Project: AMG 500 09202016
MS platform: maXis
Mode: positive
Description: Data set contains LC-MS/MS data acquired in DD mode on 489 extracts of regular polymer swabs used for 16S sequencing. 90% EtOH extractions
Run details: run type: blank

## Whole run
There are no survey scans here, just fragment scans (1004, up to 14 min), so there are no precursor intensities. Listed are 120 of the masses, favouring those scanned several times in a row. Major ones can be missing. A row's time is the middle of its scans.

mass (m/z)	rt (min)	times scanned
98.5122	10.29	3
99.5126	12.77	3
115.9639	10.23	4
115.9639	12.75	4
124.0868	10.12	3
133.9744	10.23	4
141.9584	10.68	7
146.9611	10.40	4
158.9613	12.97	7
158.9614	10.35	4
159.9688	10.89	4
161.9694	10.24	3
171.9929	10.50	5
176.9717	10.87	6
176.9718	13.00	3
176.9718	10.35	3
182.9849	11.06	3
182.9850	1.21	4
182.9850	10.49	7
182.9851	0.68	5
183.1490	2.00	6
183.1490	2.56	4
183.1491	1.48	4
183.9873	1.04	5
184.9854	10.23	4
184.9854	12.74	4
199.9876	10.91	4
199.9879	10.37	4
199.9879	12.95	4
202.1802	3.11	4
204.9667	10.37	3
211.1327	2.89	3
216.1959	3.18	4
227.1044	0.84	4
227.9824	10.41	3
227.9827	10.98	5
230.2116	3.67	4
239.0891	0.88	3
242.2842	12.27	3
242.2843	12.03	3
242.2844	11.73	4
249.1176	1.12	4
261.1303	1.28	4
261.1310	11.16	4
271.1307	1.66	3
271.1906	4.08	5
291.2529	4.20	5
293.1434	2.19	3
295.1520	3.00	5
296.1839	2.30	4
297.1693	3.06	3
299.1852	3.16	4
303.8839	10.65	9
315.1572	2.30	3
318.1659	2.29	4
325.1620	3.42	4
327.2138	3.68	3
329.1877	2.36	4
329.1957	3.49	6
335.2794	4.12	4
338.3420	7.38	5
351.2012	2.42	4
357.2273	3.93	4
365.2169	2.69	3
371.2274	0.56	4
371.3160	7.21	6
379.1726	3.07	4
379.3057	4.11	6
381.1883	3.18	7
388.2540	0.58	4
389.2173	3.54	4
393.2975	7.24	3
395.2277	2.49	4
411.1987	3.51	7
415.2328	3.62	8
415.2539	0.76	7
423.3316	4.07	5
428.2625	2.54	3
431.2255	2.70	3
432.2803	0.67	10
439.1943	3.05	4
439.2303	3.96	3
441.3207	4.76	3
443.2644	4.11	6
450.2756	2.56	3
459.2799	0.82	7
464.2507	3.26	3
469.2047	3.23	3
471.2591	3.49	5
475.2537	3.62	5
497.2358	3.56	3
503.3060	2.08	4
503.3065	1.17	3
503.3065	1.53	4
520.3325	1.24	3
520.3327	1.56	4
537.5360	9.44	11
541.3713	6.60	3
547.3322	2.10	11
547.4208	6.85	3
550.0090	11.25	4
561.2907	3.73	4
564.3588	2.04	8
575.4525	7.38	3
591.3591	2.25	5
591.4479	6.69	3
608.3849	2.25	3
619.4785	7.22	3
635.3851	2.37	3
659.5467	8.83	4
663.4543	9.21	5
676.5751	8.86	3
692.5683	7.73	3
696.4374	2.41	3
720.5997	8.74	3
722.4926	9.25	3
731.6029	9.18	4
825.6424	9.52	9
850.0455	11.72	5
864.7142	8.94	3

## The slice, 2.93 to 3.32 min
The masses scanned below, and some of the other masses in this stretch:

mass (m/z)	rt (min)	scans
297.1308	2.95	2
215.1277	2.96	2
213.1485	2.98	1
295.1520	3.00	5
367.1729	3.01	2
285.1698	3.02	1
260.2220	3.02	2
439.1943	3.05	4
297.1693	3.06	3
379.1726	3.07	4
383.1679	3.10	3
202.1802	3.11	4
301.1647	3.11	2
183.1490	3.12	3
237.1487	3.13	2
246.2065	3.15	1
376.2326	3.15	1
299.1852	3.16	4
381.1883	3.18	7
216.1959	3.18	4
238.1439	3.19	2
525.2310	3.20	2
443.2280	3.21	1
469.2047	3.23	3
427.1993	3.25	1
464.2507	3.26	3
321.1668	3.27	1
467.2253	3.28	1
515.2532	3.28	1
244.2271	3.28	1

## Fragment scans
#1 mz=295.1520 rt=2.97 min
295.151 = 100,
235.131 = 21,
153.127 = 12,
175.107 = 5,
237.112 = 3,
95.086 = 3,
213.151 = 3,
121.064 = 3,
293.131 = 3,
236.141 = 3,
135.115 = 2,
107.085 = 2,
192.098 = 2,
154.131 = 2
Best ion formula, uncertain: C14H24NaO5+.
Candidates for C14H24O5 [M+Na]+, with the chance of each:
CC(=O)OC1CC(C(C)(C)O)C(OC(C)=O)CC1C (0.20)
CC(=O)OCC(C)(OC(C)=O)C1CCC(CO)CC1 (in silico) (0.05)
other (0.75)
Assigned peaks:
295.151 precursor
236.141 C14H20O3+•
235.131 C12H20NaO3+ loss of C2H4O2
153.127 C10H17O+
121.064 C8H9O+
107.085 C8H11+
95.086 C7H11+

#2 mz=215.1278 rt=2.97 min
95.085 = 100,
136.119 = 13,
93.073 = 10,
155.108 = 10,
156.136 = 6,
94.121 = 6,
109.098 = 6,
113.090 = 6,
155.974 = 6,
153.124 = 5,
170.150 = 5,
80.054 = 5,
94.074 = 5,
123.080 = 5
Best ion formula, uncertain: C11H19O4+.
Assigned peaks:
123.080 C8H11O+ loss of C3H8O3
95.085 C7H11+

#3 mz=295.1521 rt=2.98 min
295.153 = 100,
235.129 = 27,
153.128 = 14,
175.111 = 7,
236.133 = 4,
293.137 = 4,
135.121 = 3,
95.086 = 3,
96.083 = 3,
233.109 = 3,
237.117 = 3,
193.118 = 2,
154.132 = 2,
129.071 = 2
Best ion formula, uncertain: C14H24NaO5+. A better scan would help confirm this.

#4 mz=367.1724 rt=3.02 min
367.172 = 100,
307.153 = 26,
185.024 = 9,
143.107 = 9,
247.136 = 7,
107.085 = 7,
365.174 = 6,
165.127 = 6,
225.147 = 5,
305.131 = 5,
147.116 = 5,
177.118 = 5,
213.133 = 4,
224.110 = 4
Best ion formula, uncertain: C17H28NaO7+.
Assigned peaks:
367.172 precursor
307.153 C17H23O5+
165.127 C11H17O+
147.116 C11H15+
143.107 C8H15O2+
107.085 C8H11+

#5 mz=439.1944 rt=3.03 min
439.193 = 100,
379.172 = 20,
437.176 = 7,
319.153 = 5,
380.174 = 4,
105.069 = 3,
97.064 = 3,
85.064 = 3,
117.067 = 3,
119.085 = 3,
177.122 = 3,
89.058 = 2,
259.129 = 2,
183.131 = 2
Best ion formula, uncertain: C20H32NaO9+.
Assigned peaks:
439.193 precursor
379.172 C18H28NaO7+ loss of C2H4O2
259.129 C14H20NaO3+
119.085 C9H11+
97.064 C6H9O+
85.064 C5H9O+

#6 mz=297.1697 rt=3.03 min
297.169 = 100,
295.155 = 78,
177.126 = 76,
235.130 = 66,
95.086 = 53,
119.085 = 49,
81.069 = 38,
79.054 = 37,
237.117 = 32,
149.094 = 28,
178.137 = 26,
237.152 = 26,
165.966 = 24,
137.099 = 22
Likely formula C16H24O5 ([M+H]+, ion C16H25O5+).

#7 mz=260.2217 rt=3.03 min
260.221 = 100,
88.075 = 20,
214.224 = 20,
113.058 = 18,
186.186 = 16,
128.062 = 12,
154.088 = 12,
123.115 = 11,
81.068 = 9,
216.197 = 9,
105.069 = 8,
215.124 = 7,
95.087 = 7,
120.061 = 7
Best ion formula, uncertain: C14H30NO3+.

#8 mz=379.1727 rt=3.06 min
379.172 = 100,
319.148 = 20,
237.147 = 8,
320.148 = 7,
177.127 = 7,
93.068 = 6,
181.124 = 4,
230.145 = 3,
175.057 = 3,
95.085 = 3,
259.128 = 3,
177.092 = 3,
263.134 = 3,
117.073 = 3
Best ion formula, uncertain: C18H28NaO7+.

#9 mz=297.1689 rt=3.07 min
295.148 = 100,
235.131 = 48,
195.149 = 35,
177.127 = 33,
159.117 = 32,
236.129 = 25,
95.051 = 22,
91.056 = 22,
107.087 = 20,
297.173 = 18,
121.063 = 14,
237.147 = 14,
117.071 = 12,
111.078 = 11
Best ion formula, uncertain: C16H25O5+. A better scan would help confirm this.

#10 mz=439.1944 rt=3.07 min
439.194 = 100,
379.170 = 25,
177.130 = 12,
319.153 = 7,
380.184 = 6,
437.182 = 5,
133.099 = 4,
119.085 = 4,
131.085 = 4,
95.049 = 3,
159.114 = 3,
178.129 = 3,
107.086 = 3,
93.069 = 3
Best ion formula, uncertain: C20H32NaO9+.
Assigned peaks:
439.194 precursor
380.184 C20H28O7+•
379.170 C18H28NaO7+ loss of C2H4O2
131.085 C10H11+
119.085 C9H11+
107.086 C8H11+
95.049 C6H7O+
93.069 C7H9+

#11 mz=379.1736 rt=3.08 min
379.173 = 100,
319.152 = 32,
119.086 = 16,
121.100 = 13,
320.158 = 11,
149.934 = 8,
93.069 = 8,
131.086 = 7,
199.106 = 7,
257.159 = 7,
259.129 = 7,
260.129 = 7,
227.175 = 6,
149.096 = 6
Ion formula C18H28NaO7+; adduct and structure open. A better scan would help confirm this.

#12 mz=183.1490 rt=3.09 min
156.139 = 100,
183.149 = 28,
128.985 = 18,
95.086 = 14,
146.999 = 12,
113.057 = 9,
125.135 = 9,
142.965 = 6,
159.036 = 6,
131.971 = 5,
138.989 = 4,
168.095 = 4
Likely formula C10H18N2O ([M+H]+, ion C10H19N2O+).
Assigned peaks:
183.149 precursor
156.139 C9H18NO+ loss of HCN
95.086 C7H11+ loss of C3H8N2O

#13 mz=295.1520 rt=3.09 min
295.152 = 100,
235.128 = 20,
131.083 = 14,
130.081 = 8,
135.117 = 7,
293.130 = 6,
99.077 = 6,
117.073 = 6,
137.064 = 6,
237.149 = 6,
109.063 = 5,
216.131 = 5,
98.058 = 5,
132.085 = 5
Best ion formula, uncertain: C14H24NaO5+. A better scan would help confirm this.

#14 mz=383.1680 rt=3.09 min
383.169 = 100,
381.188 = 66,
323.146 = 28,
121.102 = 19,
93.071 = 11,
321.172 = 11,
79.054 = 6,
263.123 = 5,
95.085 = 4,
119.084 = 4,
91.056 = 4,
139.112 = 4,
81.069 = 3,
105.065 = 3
Likely formula C17H28O8 ([M+Na]+, ion C17H28NaO8+).

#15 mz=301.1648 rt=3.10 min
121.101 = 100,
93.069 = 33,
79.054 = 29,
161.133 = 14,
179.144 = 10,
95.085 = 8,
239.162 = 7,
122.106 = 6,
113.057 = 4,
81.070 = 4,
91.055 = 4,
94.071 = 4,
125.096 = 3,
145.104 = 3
Likely formula C15H24O6 ([M+H]+, ion C15H25O6+).
Assigned peaks:
239.162 C14H23O3+ loss of CH2O3
161.133 C12H17+
121.101 C9H13+
95.085 C7H11+
93.069 C7H9+
81.070 C6H9+
79.054 C6H7+

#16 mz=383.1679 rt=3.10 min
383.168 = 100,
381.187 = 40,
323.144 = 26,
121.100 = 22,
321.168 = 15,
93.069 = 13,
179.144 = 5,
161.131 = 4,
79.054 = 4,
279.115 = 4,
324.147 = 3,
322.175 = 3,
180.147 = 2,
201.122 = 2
Likely formula C17H28O8 ([M+Na]+, ion C17H28NaO8+). Class: Carboxylic acids and derivatives.
Candidates for C17H28O8 [M+Na]+, with the chance of each:
4,6,8-triacetyloxynonan-2-yl acetate, CC(=O)OC(C)CC(CC(CC(C)OC(C)=O)OC(C)=O)OC(C)=O (0.25)
[5-acetyloxy-3,3-bis(2-acetyloxyethyl)pentyl] acetate, CC(=O)OCCC(CCOC(C)=O)(CCOC(C)=O)CCOC(C)=O (0.23)
[(2R,3R,4R,5S)-3,4,5-triacetyloxynonan-2-yl] acetate, CCCCC(OC(C)=O)C(OC(C)=O)C(OC(C)=O)C(C)OC(C)=O (0.08)
other (0.44)
Assigned peaks:
383.168 precursor
323.144 C15H24NaO6+ loss of C2H4O2
321.168 C16H26NaO5+ loss of CH2O3
179.144 C12H19O+
121.100 C9H13+
93.069 C7H9+
79.054 C6H7+

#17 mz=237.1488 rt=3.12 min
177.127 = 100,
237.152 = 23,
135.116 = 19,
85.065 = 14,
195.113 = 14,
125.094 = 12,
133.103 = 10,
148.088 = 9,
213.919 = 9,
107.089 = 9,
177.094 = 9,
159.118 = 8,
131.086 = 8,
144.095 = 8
Likely formula C14H20O3 ([M+H]+, ion C14H21O3+).
Candidates for C14H20O3 [M+H]+, with the chance of each:
CC(=O)OC1CCCC2=C(C)C(=O)CCC21C (0.09)
COC1C(=O)CC2(C)CC(=O)C3(C)CCCC123 (0.03)
other (0.88)
Assigned peaks:
177.127 C12H17O+ loss of C2H4O2
135.116 C10H15+
131.086 C10H11+
85.065 C5H9O+

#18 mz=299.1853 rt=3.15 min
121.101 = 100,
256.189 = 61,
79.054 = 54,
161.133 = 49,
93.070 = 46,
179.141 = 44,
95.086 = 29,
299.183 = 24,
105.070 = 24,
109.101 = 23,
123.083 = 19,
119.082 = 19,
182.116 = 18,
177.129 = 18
Best ion formula, uncertain: C16H27O5+.
Candidates for C16H26O5 [M+H]+, with the chance of each:
CC(=O)OCCCC(=O)C1(C)CC(OC(C)=O)CC1(C)C (0.20)
COC1OC(OC(C)=O)C23OCCC2C(C)CCC3C1C (0.10)
CC(=O)OCCCC12OC1(C)CC(OC(C)=O)CC2(C)C (0.04)
other (0.66)
Assigned peaks:
299.183 precursor
161.133 C12H17+
121.101 C9H13+
109.101 C8H13+
105.070 C8H9+
95.086 C7H11+
93.070 C7H9+
79.054 C6H7+

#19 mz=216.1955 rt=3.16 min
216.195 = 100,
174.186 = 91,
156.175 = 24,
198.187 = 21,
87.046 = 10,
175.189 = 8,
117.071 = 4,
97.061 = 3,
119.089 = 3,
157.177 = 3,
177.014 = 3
Likely formula C12H25NO2 ([M+H]+, ion C12H26NO2+). A better scan would help confirm this.
Candidates for C12H25NO2 [M+H]+, with the chance of each:
CC(=O)NCCCCCCCCCCO (in silico) (0.13)
CCCCCCCCN(CCO)C(C)=O (in silico) (0.04)
other (0.83)
Assigned peaks:
216.195 precursor
174.186 C10H24NO+ loss of C2H2O
156.175 C10H22N+ loss of C2H4O2

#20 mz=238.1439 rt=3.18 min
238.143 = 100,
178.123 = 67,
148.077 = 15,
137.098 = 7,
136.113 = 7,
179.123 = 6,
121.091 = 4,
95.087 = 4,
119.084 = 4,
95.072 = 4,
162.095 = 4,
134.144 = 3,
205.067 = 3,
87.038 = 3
Likely formula C13H19NO3 ([M+H]+, ion C13H20NO3+). A better scan would help confirm this.
Assigned peaks:
238.143 precursor
178.123 C11H16NO+ loss of C2H4O2
119.084 C9H11+

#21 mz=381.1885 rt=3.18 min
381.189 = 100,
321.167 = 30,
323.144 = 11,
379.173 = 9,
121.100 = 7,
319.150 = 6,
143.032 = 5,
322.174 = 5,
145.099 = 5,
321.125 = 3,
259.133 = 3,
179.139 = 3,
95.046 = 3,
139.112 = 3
Best ion formula, uncertain: C18H30NaO7+.
Candidates for C18H30O7 [M+Na]+, with the chance of each:
Methyl 7alpha-acetoxydeacetylbotryoloate, COC(=O)C1C(C)CC(O)C2C(C)(C)C(OC(C)=O)C(C)(CO)C12O (0.15)
other (0.85)
Assigned peaks:
381.189 precursor
323.144 C15H24NaO6+ loss of C3H6O
321.167 C16H26NaO5+ loss of C2H4O2
319.150 C16H24NaO5+ loss of C2H6O2
259.133 C16H19O3+
179.139 C10H20NaO+
143.032 C4H8NaO4+
139.112 C9H15O+
95.046 C4H8NaO+

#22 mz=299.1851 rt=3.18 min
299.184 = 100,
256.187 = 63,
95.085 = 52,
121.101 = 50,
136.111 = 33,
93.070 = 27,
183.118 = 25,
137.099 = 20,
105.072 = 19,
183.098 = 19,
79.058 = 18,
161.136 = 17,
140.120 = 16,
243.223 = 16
Best ion formula, uncertain: C16H27O5+.

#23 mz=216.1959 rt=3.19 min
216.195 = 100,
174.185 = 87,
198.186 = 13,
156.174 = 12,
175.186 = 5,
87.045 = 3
Likely formula C12H25NO2 ([M+H]+, ion C12H26NO2+). Class: Carboxylic acids and derivatives.
Candidates for C12H25NO2 [M+H]+, with the chance of each:
CCCCCCCCN(CCO)C(C)=O (in silico) (0.20)
other (0.80)
Assigned peaks:
216.195 precursor
198.186 C12H24NO+ loss of H2O
174.185 C10H24NO+ loss of C2H2O
156.174 C10H22N+ loss of C2H4O2

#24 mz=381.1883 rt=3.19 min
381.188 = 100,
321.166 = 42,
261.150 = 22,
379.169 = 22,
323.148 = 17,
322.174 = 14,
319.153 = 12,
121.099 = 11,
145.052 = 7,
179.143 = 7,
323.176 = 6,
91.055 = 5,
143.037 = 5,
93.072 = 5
Likely formula C18H30O7 ([M+Na]+, ion C18H30NaO7+).

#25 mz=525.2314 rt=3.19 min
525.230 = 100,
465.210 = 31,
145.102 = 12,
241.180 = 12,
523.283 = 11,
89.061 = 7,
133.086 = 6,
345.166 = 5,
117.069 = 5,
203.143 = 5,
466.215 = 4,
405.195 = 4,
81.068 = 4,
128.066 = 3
Likely formula C24H38O11 ([M+Na]+, ion C24H38NaO11+).
Assigned peaks:
525.230 precursor
465.210 C22H34NaO9+ loss of C2H4O2
345.166 C18H26NaO5+
241.180 C14H25O3+
203.143 C14H19O+
145.102 C11H13+
133.086 C6H13O3+
117.069 C9H9+

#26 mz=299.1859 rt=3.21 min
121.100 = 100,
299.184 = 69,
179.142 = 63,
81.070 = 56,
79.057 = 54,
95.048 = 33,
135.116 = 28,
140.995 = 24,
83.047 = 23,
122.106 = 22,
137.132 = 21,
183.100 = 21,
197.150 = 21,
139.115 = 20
Best ion formula, uncertain: C16H27O5+.

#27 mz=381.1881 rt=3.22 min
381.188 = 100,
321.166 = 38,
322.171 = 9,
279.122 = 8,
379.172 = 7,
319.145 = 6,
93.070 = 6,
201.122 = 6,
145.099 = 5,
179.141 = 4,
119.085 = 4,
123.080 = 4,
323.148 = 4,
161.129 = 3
Best ion formula, uncertain: C18H30NaO7+.
Assigned peaks:
381.188 precursor
321.166 C16H26NaO5+ loss of C2H4O2
279.122 C15H19O5+
179.141 C10H20NaO+
123.080 C8H11O+
119.085 C9H11+
93.070 C7H9+

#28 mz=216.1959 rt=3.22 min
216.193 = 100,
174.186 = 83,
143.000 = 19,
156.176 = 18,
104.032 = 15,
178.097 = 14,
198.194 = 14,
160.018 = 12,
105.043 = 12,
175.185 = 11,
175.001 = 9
Losses from the precursor: C2H2O to 174.186. Fragments with one fitting formula: 174.186 C10H24NO+.

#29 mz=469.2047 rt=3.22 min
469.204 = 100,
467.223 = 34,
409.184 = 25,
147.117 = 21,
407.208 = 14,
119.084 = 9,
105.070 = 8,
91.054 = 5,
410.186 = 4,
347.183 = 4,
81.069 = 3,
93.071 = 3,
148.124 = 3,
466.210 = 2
Likely formula C21H34O10 ([M+Na]+, ion C21H34NaO10+). Another ion of the same compound would help confirm this.
Assigned peaks:
469.204 precursor
147.117 C11H15+
119.084 C9H11+
105.070 C8H9+
91.054 C7H7+
81.069 C6H9+

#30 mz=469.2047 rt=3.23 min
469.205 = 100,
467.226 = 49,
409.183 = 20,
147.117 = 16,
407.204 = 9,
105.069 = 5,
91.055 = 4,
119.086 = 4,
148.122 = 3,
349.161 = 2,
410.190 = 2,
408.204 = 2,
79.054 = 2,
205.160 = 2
Ion formula C21H34NaO10+; adduct and structure open. Another ion of the same compound would help confirm this.

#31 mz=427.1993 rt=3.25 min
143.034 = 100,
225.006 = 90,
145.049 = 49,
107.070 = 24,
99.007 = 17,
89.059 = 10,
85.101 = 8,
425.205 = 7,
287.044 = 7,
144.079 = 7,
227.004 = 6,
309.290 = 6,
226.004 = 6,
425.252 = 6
Likely formula C18H34O9S ([M+H]+, ion C18H35O9S+).
Candidates for C18H34O9S [M+H]+, with the chance of each:
CCCCCCCCCCOCCOCCOC(=O)CC(C(=O)O)S(=O)(=O)O (in silico) (0.09)
CCCCCCCCCCOCCOCCOC(=O)C(CC(=O)O)S(=O)(=O)O (in silico) (0.07)
other (0.84)
Assigned peaks:
287.044 C8H15O9S+
225.006 C6H9O7S+
145.049 C6H9O4+
143.034 C6H7O4+
107.070 C4H11O3+
99.007 C4H3O3+
89.059 C4H9O2+
85.101 C6H13+

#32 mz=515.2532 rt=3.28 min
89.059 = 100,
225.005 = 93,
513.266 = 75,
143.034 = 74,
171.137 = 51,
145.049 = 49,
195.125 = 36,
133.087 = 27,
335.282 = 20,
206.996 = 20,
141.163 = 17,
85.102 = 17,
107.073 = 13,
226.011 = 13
Likely formula C22H42O11S ([M+H]+, ion C22H43O11S+). Class: Fatty Acyls.
Candidates for C22H42O11S [M+H]+, with the chance of each:
CCCCCCCCCCOCCOCCOCCOCCOC(=O)CC(C(=O)O)S(=O)(=O)O (in silico) (0.11)
CCCCCCCCCCOCCOCCOCCOCCOC(=O)C(CC(=O)O)S(=O)(=O)O (in silico) (0.05)
other (0.84)
Assigned peaks:
225.005 C6H9O7S+
206.996 C6H7O6S+
171.137 C10H19O2+
145.049 C6H9O4+
143.034 C6H7O4+
141.163 C10H21+
89.059 C4H9O2+
85.102 C6H13+

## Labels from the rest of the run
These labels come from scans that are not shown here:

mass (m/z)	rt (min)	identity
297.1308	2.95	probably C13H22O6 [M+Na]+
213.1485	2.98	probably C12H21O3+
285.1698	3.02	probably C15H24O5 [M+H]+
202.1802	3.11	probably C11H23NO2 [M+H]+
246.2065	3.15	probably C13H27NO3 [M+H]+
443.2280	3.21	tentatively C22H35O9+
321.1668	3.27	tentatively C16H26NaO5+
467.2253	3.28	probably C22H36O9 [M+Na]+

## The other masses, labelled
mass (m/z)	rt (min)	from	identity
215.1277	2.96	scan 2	tentatively C11H19O4+
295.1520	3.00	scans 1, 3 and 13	tentatively C14H24NaO5+
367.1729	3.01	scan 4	tentatively C17H28NaO7+
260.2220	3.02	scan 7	tentatively C14H30NO3+
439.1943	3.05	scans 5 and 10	tentatively C20H32NaO9+
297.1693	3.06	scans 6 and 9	probably C16H24O5 [M+H]+
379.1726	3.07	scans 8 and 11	tentatively C18H28NaO7+
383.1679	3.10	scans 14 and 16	probably C17H28O8 [M+Na]+
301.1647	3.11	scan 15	probably C15H24O6 [M+H]+
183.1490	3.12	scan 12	probably C10H18N2O [M+H]+
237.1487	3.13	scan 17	probably C14H20O3 [M+H]+
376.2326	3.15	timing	probably [M+NH4]+ of the molecule that gives 381.1883 (C18H30O7)
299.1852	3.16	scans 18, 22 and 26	tentatively C16H27O5+
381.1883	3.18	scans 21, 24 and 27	probably C18H30O7 [M+Na]+
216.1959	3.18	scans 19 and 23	probably C12H25NO2 [M+H]+
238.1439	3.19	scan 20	probably C13H19NO3 [M+H]+
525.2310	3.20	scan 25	probably C24H38O11 [M+Na]+
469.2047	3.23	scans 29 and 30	probably C21H34O10 [M+Na]+
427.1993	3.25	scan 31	probably C18H34O9S [M+H]+
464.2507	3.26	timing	probably [M+NH4]+ of the molecule that gives 469.2047 (C21H34O10)
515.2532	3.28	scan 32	probably C22H42O11S [M+H]+
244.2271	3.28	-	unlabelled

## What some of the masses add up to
- At 3.18 min, 2 masses probably come from one molecule, C18H30O7: 381.1883 [M+Na]+ and 376.2326 [M+NH4]+.
- At 3.23 min, 2 masses probably come from one molecule, C21H34O10: 469.2047 [M+Na]+ and 464.2507 [M+NH4]+.